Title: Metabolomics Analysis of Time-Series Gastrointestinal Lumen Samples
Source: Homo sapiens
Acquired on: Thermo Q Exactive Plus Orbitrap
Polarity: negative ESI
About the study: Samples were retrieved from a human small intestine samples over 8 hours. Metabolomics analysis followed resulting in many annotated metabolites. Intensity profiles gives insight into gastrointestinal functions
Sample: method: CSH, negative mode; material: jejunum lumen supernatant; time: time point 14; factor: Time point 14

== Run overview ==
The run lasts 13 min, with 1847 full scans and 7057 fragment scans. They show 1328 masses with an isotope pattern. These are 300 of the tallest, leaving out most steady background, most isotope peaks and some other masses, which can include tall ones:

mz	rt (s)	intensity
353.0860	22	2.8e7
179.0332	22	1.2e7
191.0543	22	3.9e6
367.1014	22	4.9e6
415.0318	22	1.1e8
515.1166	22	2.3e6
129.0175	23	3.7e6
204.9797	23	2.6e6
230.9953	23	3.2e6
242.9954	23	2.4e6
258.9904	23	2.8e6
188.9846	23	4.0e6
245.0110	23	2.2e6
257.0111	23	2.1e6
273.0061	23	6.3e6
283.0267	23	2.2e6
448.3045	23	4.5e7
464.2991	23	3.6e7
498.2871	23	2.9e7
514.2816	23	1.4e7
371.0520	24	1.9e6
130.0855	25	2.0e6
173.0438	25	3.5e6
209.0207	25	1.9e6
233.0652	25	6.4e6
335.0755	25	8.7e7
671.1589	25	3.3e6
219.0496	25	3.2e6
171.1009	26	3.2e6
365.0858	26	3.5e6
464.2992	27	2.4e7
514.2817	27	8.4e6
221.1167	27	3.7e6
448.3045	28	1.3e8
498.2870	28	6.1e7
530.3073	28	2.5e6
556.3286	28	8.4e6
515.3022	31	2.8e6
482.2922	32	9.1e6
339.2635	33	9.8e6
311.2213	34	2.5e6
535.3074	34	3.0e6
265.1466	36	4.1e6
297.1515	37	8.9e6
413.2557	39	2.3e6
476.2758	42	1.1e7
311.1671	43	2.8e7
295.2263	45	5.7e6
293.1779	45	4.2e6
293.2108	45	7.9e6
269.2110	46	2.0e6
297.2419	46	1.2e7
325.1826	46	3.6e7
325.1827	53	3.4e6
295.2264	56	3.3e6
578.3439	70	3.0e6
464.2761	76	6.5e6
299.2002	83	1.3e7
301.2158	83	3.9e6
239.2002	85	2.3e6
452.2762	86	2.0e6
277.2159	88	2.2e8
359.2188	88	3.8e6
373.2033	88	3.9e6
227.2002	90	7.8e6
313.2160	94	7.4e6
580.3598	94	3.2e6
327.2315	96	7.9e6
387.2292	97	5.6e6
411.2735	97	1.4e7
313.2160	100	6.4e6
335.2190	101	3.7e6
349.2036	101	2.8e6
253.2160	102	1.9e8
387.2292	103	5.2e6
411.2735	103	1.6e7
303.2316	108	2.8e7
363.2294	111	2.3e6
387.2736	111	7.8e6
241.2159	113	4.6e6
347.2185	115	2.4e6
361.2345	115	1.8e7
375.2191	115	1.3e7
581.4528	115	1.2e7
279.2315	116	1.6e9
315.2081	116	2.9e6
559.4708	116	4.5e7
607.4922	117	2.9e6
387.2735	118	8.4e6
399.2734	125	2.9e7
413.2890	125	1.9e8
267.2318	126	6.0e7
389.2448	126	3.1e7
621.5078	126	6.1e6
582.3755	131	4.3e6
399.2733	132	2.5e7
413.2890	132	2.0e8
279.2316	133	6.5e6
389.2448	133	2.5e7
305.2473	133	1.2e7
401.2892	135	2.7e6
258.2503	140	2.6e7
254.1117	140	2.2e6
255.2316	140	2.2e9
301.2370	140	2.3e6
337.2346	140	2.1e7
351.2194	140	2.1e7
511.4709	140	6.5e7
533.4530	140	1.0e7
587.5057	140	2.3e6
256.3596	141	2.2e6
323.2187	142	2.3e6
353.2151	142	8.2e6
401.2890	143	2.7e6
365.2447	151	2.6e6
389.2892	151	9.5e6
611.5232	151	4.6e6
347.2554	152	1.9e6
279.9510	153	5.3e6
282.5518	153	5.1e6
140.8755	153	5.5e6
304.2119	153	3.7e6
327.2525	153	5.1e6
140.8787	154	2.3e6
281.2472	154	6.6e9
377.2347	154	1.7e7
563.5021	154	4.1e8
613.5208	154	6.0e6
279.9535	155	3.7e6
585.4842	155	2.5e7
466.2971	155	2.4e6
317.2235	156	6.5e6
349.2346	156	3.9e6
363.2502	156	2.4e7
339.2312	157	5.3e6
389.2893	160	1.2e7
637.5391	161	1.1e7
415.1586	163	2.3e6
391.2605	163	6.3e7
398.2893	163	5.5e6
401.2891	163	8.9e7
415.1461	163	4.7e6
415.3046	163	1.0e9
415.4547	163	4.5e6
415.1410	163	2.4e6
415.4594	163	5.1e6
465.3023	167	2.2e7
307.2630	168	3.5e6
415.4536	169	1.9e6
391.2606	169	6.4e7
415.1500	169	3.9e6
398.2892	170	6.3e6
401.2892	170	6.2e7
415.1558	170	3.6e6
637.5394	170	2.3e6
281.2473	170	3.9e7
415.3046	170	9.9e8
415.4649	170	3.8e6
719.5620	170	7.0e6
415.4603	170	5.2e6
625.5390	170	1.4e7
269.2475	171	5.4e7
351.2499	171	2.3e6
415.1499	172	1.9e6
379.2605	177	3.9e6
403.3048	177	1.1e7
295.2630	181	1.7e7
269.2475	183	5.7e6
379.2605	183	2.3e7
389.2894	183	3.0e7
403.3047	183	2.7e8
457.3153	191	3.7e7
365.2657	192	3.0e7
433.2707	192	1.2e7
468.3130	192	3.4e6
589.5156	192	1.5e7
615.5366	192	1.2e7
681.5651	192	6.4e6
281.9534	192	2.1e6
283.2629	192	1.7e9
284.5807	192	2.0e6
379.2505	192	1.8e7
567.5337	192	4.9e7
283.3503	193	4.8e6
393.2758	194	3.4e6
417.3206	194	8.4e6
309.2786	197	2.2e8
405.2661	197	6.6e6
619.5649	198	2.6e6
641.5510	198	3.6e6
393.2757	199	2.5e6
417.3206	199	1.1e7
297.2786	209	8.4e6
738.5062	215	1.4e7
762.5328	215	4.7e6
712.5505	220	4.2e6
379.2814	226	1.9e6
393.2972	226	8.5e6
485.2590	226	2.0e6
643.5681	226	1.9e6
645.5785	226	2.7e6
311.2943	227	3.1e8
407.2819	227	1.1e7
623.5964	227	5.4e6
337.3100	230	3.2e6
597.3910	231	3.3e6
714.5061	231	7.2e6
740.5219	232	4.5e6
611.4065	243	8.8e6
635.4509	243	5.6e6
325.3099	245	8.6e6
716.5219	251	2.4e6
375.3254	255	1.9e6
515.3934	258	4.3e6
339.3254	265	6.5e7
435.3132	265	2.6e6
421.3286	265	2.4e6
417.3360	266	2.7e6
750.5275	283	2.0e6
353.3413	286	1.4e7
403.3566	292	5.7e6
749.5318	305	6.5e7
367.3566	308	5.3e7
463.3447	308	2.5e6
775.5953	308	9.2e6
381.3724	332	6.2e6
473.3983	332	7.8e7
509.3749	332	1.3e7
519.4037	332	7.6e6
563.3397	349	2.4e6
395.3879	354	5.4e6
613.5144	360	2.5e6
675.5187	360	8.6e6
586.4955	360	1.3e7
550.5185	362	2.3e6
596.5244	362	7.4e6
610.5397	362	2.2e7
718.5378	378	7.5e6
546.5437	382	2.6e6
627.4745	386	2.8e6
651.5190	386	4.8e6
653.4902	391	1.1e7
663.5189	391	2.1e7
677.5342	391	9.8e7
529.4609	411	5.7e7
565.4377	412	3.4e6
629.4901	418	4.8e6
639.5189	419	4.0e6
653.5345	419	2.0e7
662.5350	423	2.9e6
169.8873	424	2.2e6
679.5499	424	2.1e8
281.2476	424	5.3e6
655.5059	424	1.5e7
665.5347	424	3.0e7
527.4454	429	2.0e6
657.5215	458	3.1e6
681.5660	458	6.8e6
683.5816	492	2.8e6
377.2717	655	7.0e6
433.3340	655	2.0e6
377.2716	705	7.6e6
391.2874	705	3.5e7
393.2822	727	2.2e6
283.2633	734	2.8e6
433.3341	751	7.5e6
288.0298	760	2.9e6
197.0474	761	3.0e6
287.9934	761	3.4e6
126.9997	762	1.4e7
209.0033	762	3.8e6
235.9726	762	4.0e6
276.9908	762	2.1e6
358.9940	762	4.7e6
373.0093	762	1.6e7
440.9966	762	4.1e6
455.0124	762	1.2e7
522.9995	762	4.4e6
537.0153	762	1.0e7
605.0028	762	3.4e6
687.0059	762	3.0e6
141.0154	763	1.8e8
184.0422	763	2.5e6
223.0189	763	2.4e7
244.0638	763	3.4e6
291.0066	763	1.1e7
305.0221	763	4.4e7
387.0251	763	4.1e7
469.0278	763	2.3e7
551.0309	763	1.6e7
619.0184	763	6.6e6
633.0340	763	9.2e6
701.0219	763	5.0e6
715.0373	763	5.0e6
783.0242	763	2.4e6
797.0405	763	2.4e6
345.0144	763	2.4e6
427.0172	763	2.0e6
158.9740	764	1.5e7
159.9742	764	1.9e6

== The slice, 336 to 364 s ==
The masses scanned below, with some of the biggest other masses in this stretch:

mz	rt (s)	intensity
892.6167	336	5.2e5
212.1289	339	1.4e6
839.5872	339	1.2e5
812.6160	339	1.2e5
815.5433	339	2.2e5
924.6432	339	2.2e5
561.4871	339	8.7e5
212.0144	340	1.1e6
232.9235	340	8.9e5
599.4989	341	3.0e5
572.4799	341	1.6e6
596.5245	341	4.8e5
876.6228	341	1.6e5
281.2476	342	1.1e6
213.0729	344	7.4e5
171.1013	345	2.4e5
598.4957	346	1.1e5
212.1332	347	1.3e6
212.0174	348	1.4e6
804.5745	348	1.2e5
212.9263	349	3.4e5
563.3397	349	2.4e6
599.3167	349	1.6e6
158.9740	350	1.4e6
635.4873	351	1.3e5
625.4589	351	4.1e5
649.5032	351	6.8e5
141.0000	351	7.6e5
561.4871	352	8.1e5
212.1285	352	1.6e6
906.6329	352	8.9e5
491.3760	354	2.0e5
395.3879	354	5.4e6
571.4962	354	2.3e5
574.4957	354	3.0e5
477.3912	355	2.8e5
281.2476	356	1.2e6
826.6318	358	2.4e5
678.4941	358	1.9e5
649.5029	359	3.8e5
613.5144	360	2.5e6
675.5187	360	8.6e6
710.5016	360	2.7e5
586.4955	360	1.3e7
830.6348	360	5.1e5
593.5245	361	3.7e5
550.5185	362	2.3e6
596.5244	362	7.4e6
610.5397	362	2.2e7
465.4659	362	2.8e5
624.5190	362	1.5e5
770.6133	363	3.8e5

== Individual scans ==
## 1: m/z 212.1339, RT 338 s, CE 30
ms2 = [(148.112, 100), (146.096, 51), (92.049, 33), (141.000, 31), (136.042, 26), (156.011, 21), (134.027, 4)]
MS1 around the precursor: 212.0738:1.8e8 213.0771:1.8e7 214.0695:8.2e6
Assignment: Unknown. The spectrum may be mixed.

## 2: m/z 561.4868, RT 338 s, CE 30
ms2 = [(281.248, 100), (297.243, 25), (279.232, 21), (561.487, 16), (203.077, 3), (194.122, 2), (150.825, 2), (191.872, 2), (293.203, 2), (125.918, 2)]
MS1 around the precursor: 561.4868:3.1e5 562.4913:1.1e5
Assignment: Ion formula C36H65O4-; adduct and structure open. Estimated probability 1.00. Class: Fatty Acyls.
Annotated peaks: m/z 279.232 C18H31O2-; m/z 281.248 C18H33O2-; m/z 297.243 C18H33O3-; m/z 561.487 C36H65O4- (precursor)

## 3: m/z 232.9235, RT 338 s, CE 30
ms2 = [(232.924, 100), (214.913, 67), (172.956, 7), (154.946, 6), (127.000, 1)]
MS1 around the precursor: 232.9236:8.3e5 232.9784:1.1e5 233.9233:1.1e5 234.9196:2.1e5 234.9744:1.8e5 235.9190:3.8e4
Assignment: Likely inorganic or metal-containing ion. Estimated probability 0.80.

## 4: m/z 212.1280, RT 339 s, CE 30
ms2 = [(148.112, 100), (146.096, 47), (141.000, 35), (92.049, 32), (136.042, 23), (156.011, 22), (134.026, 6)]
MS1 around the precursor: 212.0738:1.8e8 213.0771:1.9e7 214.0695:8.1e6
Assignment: Neutral losses: CH2O2 + H2O to 148.112. The spectrum may be mixed.

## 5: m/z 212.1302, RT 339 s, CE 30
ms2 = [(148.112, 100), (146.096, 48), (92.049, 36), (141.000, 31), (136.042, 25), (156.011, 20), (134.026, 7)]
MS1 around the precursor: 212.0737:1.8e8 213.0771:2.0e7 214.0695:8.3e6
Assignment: Unknown.

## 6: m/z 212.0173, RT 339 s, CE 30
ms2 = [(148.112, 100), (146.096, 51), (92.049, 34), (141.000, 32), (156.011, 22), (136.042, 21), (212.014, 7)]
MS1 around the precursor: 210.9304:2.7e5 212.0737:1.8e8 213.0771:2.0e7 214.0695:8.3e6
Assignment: Not annotated. The spectrum may be mixed.

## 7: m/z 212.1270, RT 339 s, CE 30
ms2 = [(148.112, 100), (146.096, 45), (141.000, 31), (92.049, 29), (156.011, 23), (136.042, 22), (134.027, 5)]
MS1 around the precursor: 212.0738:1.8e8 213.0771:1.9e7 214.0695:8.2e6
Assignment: Neutral losses: CH2O2 + H2O to 148.112.

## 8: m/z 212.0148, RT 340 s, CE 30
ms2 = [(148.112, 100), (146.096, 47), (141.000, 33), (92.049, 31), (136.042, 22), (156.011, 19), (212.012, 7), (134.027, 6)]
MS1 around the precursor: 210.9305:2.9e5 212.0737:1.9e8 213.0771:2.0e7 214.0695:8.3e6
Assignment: No confident match or formula. The spectrum may be mixed.

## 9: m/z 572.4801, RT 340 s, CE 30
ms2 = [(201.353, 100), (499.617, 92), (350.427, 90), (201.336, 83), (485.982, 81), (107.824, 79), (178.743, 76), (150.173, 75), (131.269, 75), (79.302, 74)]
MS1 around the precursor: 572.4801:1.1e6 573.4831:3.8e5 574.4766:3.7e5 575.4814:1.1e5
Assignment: Ion formula probably C34H67ClNO3-. This ion alone may not settle the call. Some main peaks are unassigned, so the spectrum may be mixed.

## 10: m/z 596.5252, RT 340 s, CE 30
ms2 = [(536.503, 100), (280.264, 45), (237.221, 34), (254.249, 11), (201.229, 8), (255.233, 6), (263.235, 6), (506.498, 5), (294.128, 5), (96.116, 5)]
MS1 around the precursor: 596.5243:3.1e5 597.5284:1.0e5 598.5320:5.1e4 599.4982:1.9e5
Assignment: Elutes with scan 9, and together they fit one molecule, C34H67NO3, as [M+Cl]- there and [M+CH3COO]- here. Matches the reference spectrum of Cer 34:1;O2: C34H67NO3, ion [M+CH3COO]-. Compound class: ceramide.
Annotated peaks: m/z 237.221 C16H29O-; m/z 255.233 C16H31O2-; m/z 263.235 C18H31O-; m/z 280.264 C18H34NO-; m/z 536.503 C34H66NO3-

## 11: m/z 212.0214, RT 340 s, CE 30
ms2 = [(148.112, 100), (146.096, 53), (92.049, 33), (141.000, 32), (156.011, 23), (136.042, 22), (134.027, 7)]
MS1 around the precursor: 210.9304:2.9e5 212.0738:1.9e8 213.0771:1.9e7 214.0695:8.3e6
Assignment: Unknown. The spectrum may be mixed.

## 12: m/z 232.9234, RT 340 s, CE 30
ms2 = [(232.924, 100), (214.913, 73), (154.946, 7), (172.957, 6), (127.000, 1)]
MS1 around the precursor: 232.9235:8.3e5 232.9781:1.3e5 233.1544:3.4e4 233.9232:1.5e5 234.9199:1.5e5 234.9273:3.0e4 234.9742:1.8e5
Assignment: Likely inorganic or metal-containing ion. Estimated probability 0.80.

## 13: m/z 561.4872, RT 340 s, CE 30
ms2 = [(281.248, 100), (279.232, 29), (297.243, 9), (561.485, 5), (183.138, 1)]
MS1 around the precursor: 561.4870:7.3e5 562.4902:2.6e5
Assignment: Ion formula C36H65O4-; adduct and structure open. Estimated probability 1.00. Class: Fatty Acyls.
Annotated peaks: m/z 279.232 C18H31O2-; m/z 281.248 C18H33O2-; m/z 297.243 C18H33O3-; m/z 561.485 C36H65O4- (precursor)

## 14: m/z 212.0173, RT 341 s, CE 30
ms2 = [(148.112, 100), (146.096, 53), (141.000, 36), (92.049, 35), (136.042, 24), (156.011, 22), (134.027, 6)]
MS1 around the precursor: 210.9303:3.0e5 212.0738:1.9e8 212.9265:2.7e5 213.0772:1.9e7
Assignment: Not annotated. The spectrum may be mixed.

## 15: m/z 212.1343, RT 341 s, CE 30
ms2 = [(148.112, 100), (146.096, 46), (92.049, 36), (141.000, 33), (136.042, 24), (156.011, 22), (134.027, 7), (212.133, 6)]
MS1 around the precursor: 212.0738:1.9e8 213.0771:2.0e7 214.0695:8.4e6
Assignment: Unknown. The spectrum may be mixed.

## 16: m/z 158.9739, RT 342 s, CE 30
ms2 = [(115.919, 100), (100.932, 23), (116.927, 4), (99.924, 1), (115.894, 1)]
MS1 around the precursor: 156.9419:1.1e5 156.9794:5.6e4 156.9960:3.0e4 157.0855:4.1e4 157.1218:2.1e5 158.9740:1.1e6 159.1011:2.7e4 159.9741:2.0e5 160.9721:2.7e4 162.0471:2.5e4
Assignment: Likely inorganic or metal-containing ion. Estimated probability 0.80.

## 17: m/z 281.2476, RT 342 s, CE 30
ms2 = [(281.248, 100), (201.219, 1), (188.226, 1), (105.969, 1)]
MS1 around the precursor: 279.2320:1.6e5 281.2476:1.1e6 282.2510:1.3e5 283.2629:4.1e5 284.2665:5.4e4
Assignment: Ion formula probably C18H33O2-.

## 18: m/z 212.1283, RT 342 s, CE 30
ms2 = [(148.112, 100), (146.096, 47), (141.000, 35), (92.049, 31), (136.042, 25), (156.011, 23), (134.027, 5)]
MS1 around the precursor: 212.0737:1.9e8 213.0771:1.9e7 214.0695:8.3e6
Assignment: Neutral losses: CH2O2 + H2O to 148.112. The spectrum may be mixed.

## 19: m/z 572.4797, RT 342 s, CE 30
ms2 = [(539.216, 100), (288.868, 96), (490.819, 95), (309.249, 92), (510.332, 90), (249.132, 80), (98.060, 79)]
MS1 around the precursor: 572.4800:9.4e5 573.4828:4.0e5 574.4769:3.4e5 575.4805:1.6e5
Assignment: Elutes with scan 10, and the two masses fit one molecule, C34H67NO3, as [M+CH3COO]- there and [M+Cl]- here. The ion is then C34H67ClNO3-.

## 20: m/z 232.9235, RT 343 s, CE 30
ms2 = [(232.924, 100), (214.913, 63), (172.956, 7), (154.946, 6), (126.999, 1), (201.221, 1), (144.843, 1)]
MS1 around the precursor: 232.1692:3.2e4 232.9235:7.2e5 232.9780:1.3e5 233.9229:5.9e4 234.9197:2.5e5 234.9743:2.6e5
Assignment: Likely inorganic or metal-containing ion. Estimated probability 0.80.

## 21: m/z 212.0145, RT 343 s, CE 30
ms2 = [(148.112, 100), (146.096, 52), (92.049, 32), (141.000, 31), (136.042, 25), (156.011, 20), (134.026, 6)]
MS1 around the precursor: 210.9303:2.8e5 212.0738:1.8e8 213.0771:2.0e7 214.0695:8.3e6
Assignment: Unassigned. The spectrum may be mixed.

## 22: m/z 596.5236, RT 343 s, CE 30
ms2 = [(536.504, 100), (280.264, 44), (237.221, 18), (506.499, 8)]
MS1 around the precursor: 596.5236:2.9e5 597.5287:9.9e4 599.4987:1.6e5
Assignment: Appears at about the same time as scan 9, and together they fit one molecule, C34H67NO3, as [M+Cl]- there and [M+CH3COO]- here. That would make the ion C36H70NO5-.
Annotated peaks: m/z 237.221 C16H29O-; m/z 280.264 C18H34NO-; m/z 536.504 C34H66NO3-

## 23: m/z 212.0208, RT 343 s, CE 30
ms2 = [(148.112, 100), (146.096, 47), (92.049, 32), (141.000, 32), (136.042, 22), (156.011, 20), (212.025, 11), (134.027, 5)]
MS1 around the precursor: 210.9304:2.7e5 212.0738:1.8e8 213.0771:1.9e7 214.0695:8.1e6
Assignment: Not annotated. The spectrum may be mixed.

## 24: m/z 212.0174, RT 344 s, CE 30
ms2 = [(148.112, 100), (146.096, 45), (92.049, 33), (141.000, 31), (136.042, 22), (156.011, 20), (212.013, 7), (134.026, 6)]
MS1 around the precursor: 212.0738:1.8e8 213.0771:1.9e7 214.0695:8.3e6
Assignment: No confident match or formula. The spectrum may be mixed.

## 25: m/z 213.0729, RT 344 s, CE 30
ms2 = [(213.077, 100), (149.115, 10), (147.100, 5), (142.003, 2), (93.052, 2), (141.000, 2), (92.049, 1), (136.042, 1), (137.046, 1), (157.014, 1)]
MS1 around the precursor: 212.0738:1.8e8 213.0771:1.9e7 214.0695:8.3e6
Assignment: Unassigned. The spectrum may be mixed.

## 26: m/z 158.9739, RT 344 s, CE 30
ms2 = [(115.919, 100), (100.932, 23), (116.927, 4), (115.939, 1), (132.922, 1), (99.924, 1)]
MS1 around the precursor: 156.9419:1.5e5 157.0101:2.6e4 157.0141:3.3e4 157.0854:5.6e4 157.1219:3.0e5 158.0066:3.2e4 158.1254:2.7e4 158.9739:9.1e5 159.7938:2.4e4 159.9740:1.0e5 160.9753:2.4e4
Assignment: Likely inorganic or metal-containing ion. Estimated probability 0.80.

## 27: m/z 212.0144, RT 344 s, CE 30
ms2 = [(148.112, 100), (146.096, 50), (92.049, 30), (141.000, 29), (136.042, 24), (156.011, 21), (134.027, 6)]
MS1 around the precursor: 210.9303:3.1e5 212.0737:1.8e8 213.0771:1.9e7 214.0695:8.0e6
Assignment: Unassigned. The spectrum may be mixed.

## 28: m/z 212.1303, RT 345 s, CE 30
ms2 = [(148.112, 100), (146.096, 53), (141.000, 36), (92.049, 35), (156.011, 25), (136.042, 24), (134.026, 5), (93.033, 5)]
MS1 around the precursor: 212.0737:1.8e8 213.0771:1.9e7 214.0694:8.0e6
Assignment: No confident match or formula. The spectrum may be mixed.

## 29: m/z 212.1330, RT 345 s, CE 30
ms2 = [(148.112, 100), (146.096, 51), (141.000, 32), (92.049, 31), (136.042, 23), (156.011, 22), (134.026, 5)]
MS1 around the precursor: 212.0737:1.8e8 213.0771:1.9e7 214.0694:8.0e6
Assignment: No confident match or formula. The spectrum may be mixed.

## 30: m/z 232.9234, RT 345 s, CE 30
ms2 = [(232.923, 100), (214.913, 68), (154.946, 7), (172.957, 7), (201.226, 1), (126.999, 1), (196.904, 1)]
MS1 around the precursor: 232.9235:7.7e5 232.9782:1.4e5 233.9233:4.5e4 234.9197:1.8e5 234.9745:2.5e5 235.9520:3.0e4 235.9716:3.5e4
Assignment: Likely inorganic or metal-containing ion. Estimated probability 0.80.

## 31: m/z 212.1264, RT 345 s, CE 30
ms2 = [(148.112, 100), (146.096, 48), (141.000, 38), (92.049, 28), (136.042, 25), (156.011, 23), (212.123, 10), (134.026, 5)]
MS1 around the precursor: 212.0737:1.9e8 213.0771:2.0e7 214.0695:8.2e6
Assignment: Not annotated.

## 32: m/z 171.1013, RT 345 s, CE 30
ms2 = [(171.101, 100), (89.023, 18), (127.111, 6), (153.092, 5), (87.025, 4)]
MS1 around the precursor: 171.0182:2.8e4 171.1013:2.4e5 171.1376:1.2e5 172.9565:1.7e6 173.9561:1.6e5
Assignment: Ion formula C9H15O3-; adduct and structure open. Estimated probability 0.92.
Annotated peaks: m/z 89.023 C3H5O3-; m/z 127.111 C8H15O-; m/z 153.092 C9H13O2-; m/z 171.101 C9H15O3- (precursor)

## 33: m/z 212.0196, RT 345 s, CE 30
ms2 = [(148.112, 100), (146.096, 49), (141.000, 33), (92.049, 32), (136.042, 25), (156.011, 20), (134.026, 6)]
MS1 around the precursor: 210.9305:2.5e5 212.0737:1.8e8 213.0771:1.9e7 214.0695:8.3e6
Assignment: Unassigned. The spectrum may be mixed.

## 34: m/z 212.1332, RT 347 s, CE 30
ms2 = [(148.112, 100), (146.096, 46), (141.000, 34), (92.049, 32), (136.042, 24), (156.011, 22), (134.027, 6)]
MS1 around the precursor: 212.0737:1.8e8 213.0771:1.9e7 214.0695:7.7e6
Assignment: No confident match or formula. The spectrum may be mixed.

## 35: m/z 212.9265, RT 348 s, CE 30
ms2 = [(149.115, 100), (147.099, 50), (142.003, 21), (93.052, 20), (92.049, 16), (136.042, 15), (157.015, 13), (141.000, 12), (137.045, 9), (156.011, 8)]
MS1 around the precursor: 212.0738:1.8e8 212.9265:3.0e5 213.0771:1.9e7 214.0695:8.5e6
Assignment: Not annotated. The spectrum may be mixed.

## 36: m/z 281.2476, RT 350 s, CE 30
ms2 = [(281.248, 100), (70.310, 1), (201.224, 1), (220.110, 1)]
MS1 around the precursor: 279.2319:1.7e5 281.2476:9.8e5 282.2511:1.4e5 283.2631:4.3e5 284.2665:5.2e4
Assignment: Ion formula probably C18H33O2-. This scan alone may not settle the call.

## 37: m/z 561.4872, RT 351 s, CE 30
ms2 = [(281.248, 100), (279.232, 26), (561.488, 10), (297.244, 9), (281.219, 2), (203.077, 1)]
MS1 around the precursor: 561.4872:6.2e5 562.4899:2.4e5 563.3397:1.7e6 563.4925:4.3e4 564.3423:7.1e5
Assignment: Ion formula C36H65O4-; adduct and structure open. Estimated probability 1.00. Class: Fatty Acyls.
Annotated peaks: m/z 279.232 C18H31O2-; m/z 281.248 C18H33O2-; m/z 561.488 C36H65O4- (precursor)

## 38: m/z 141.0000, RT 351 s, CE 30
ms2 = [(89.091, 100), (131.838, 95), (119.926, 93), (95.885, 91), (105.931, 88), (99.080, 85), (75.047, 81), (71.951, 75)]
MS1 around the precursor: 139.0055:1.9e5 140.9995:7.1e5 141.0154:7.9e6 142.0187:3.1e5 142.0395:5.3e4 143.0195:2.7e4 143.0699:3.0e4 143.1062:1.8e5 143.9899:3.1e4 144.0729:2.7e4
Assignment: Likely inorganic or metal-containing ion. Estimated probability 0.65. The spectrum may be mixed.

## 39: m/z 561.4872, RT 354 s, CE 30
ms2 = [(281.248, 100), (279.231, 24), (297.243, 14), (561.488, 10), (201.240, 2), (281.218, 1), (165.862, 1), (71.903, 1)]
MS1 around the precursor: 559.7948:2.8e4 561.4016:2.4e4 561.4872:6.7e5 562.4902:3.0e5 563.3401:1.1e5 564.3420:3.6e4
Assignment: Ion formula C36H65O4-; adduct and structure open. Estimated probability 1.00. Class: Fatty Acyls.
Annotated peaks: m/z 279.231 C18H31O2-; m/z 281.248 C18H33O2-; m/z 297.243 C18H33O3-; m/z 561.488 C36H65O4- (precursor)

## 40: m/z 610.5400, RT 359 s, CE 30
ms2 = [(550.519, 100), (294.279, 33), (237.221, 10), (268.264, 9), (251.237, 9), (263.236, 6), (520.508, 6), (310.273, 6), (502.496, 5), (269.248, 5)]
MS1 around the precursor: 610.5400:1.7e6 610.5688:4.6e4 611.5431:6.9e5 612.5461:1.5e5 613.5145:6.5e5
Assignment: Lipid Cer 35:1;O2 (C35H69NO3, [M+CH3COO]-), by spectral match. (ceramide).
Annotated peaks: m/z 237.221 C16H29O-; m/z 251.237 C17H31O-; m/z 263.236 C18H31O-; m/z 269.248 C17H33O2-; m/z 294.279 C19H36NO-; m/z 550.519 C35H68NO3-

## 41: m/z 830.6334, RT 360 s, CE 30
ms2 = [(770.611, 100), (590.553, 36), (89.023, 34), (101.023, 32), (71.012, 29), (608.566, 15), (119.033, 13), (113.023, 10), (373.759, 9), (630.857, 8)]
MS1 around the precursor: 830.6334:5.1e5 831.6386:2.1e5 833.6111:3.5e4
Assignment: Likely formula C44H85NO9 ([M+CH3COO]-, ion C46H88NO11-). Estimated probability 0.99. Class: Fatty Acyls.
Annotated peaks: m/z 71.012 C3H3O2-; m/z 89.023 C3H5O3-; m/z 101.023 C4H5O3-; m/z 113.023 C5H5O3-; m/z 119.033 C4H7O4-; m/z 770.611 C44H84NO9-

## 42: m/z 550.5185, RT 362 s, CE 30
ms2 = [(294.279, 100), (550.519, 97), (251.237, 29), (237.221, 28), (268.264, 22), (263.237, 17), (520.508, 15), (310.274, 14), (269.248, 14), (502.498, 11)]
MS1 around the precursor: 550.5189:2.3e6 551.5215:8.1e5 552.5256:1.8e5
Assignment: Elutes with scan 40, and together they fit one molecule, C35H69NO3, as [M+CH3COO]- there and [M-H]- here. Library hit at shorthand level: Cer 35:1;O2 | C35H69NO3 | [M-H]-. Compound class: ceramide.
Annotated peaks: m/z 237.221 C16H29O-; m/z 251.237 C17H31O-; m/z 263.237 C18H31O-; m/z 268.264 C17H34NO-; m/z 269.248 C17H33O2-; m/z 294.279 C19H36NO-; m/z 310.274 C19H36NO2-; m/z 502.498 C34H64NO-; m/z 520.508 C34H66NO2-; m/z 550.519 C35H68NO3- (precursor)

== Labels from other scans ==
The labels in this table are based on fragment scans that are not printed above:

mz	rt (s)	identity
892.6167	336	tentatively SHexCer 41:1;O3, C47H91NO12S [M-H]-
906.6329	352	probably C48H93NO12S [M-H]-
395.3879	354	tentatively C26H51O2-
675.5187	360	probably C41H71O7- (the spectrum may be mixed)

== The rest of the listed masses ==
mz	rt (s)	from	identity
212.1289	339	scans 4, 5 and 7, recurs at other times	unlabelled (perhaps background, or a peak's tail)
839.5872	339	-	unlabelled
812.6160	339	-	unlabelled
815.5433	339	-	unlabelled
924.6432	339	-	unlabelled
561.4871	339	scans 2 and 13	C36H65O4-
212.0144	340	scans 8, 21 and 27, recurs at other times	unlabelled (perhaps background, or a peak's tail)
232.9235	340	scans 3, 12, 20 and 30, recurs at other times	probably an inorganic or metal-containing ion (perhaps background, or a peak's tail)
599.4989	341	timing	probably [M+NO3]- of the molecule that gives 596.5245 (putatively Cer 34:1;O2)
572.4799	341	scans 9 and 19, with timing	probably [M+Cl]- of the molecule that gives 596.5245 (putatively Cer 34:1;O2)
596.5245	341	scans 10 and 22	putatively Cer 34:1;O2, C34H67NO3 [M+CH3COO]-
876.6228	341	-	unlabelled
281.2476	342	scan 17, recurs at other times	tentatively C18H33O2- (perhaps background, or a peak's tail)
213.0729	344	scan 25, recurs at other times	unlabelled (perhaps background, or a peak's tail)
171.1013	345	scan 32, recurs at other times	C9H15O3- (perhaps background, or a peak's tail)
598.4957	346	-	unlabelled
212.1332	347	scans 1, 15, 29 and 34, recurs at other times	unlabelled (perhaps background, or a peak's tail)
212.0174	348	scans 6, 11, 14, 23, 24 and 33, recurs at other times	unlabelled (perhaps background, or a peak's tail)
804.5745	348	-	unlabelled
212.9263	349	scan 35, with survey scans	probably an isotope peak of 210.9304
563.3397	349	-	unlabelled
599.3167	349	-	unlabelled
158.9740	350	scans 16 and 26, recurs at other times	probably an inorganic or metal-containing ion (perhaps background, or a peak's tail)
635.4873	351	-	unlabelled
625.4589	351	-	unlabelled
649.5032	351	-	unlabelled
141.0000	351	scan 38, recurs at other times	probably an inorganic or metal-containing ion (perhaps background, or a peak's tail)
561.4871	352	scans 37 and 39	C36H65O4-
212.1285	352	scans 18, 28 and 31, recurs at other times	unlabelled (perhaps background, or a peak's tail)
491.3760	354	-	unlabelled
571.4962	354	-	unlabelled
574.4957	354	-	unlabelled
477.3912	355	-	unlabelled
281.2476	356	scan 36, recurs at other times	tentatively C18H33O2- (perhaps background, or a peak's tail)
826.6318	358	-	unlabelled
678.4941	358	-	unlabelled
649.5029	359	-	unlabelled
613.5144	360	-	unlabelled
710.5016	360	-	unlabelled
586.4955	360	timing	probably [M+Cl]- of the molecule that gives 610.5397 (putatively Cer 35:1;O2)
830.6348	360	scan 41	probably C44H85NO9 [M+CH3COO]-
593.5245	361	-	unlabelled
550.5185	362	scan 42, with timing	probably [M-H]- of the molecule that gives 610.5397 (putatively Cer 35:1;O2)
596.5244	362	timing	probably [M+HCOO]- of the molecule that gives 610.5397 (putatively Cer 35:1;O2)
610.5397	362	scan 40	putatively Cer 35:1;O2, C35H69NO3 [M+CH3COO]-
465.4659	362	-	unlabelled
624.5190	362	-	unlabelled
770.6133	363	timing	probably [M-H]- of the molecule that gives 830.6348 (C44H85NO9)

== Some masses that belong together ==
- At 341 s, 3 masses probably come from one molecule, putatively Cer 34:1;O2 (C34H67NO3): 596.5245 [M+CH3COO]-, 572.4799 [M+Cl]- and 599.4989 [M+NO3]-.
- At 360 s, 2 masses probably come from one molecule, C44H85NO9: 830.6348 [M+CH3COO]- and 770.6133 [M-H]-.
- At 362 s, 4 masses probably come from one molecule, putatively Cer 35:1;O2 (C35H69NO3): 610.5397 [M+CH3COO]-, 550.5185 [M-H]-, 596.5244 [M+HCOO]- and 586.4955 [M+Cl]-.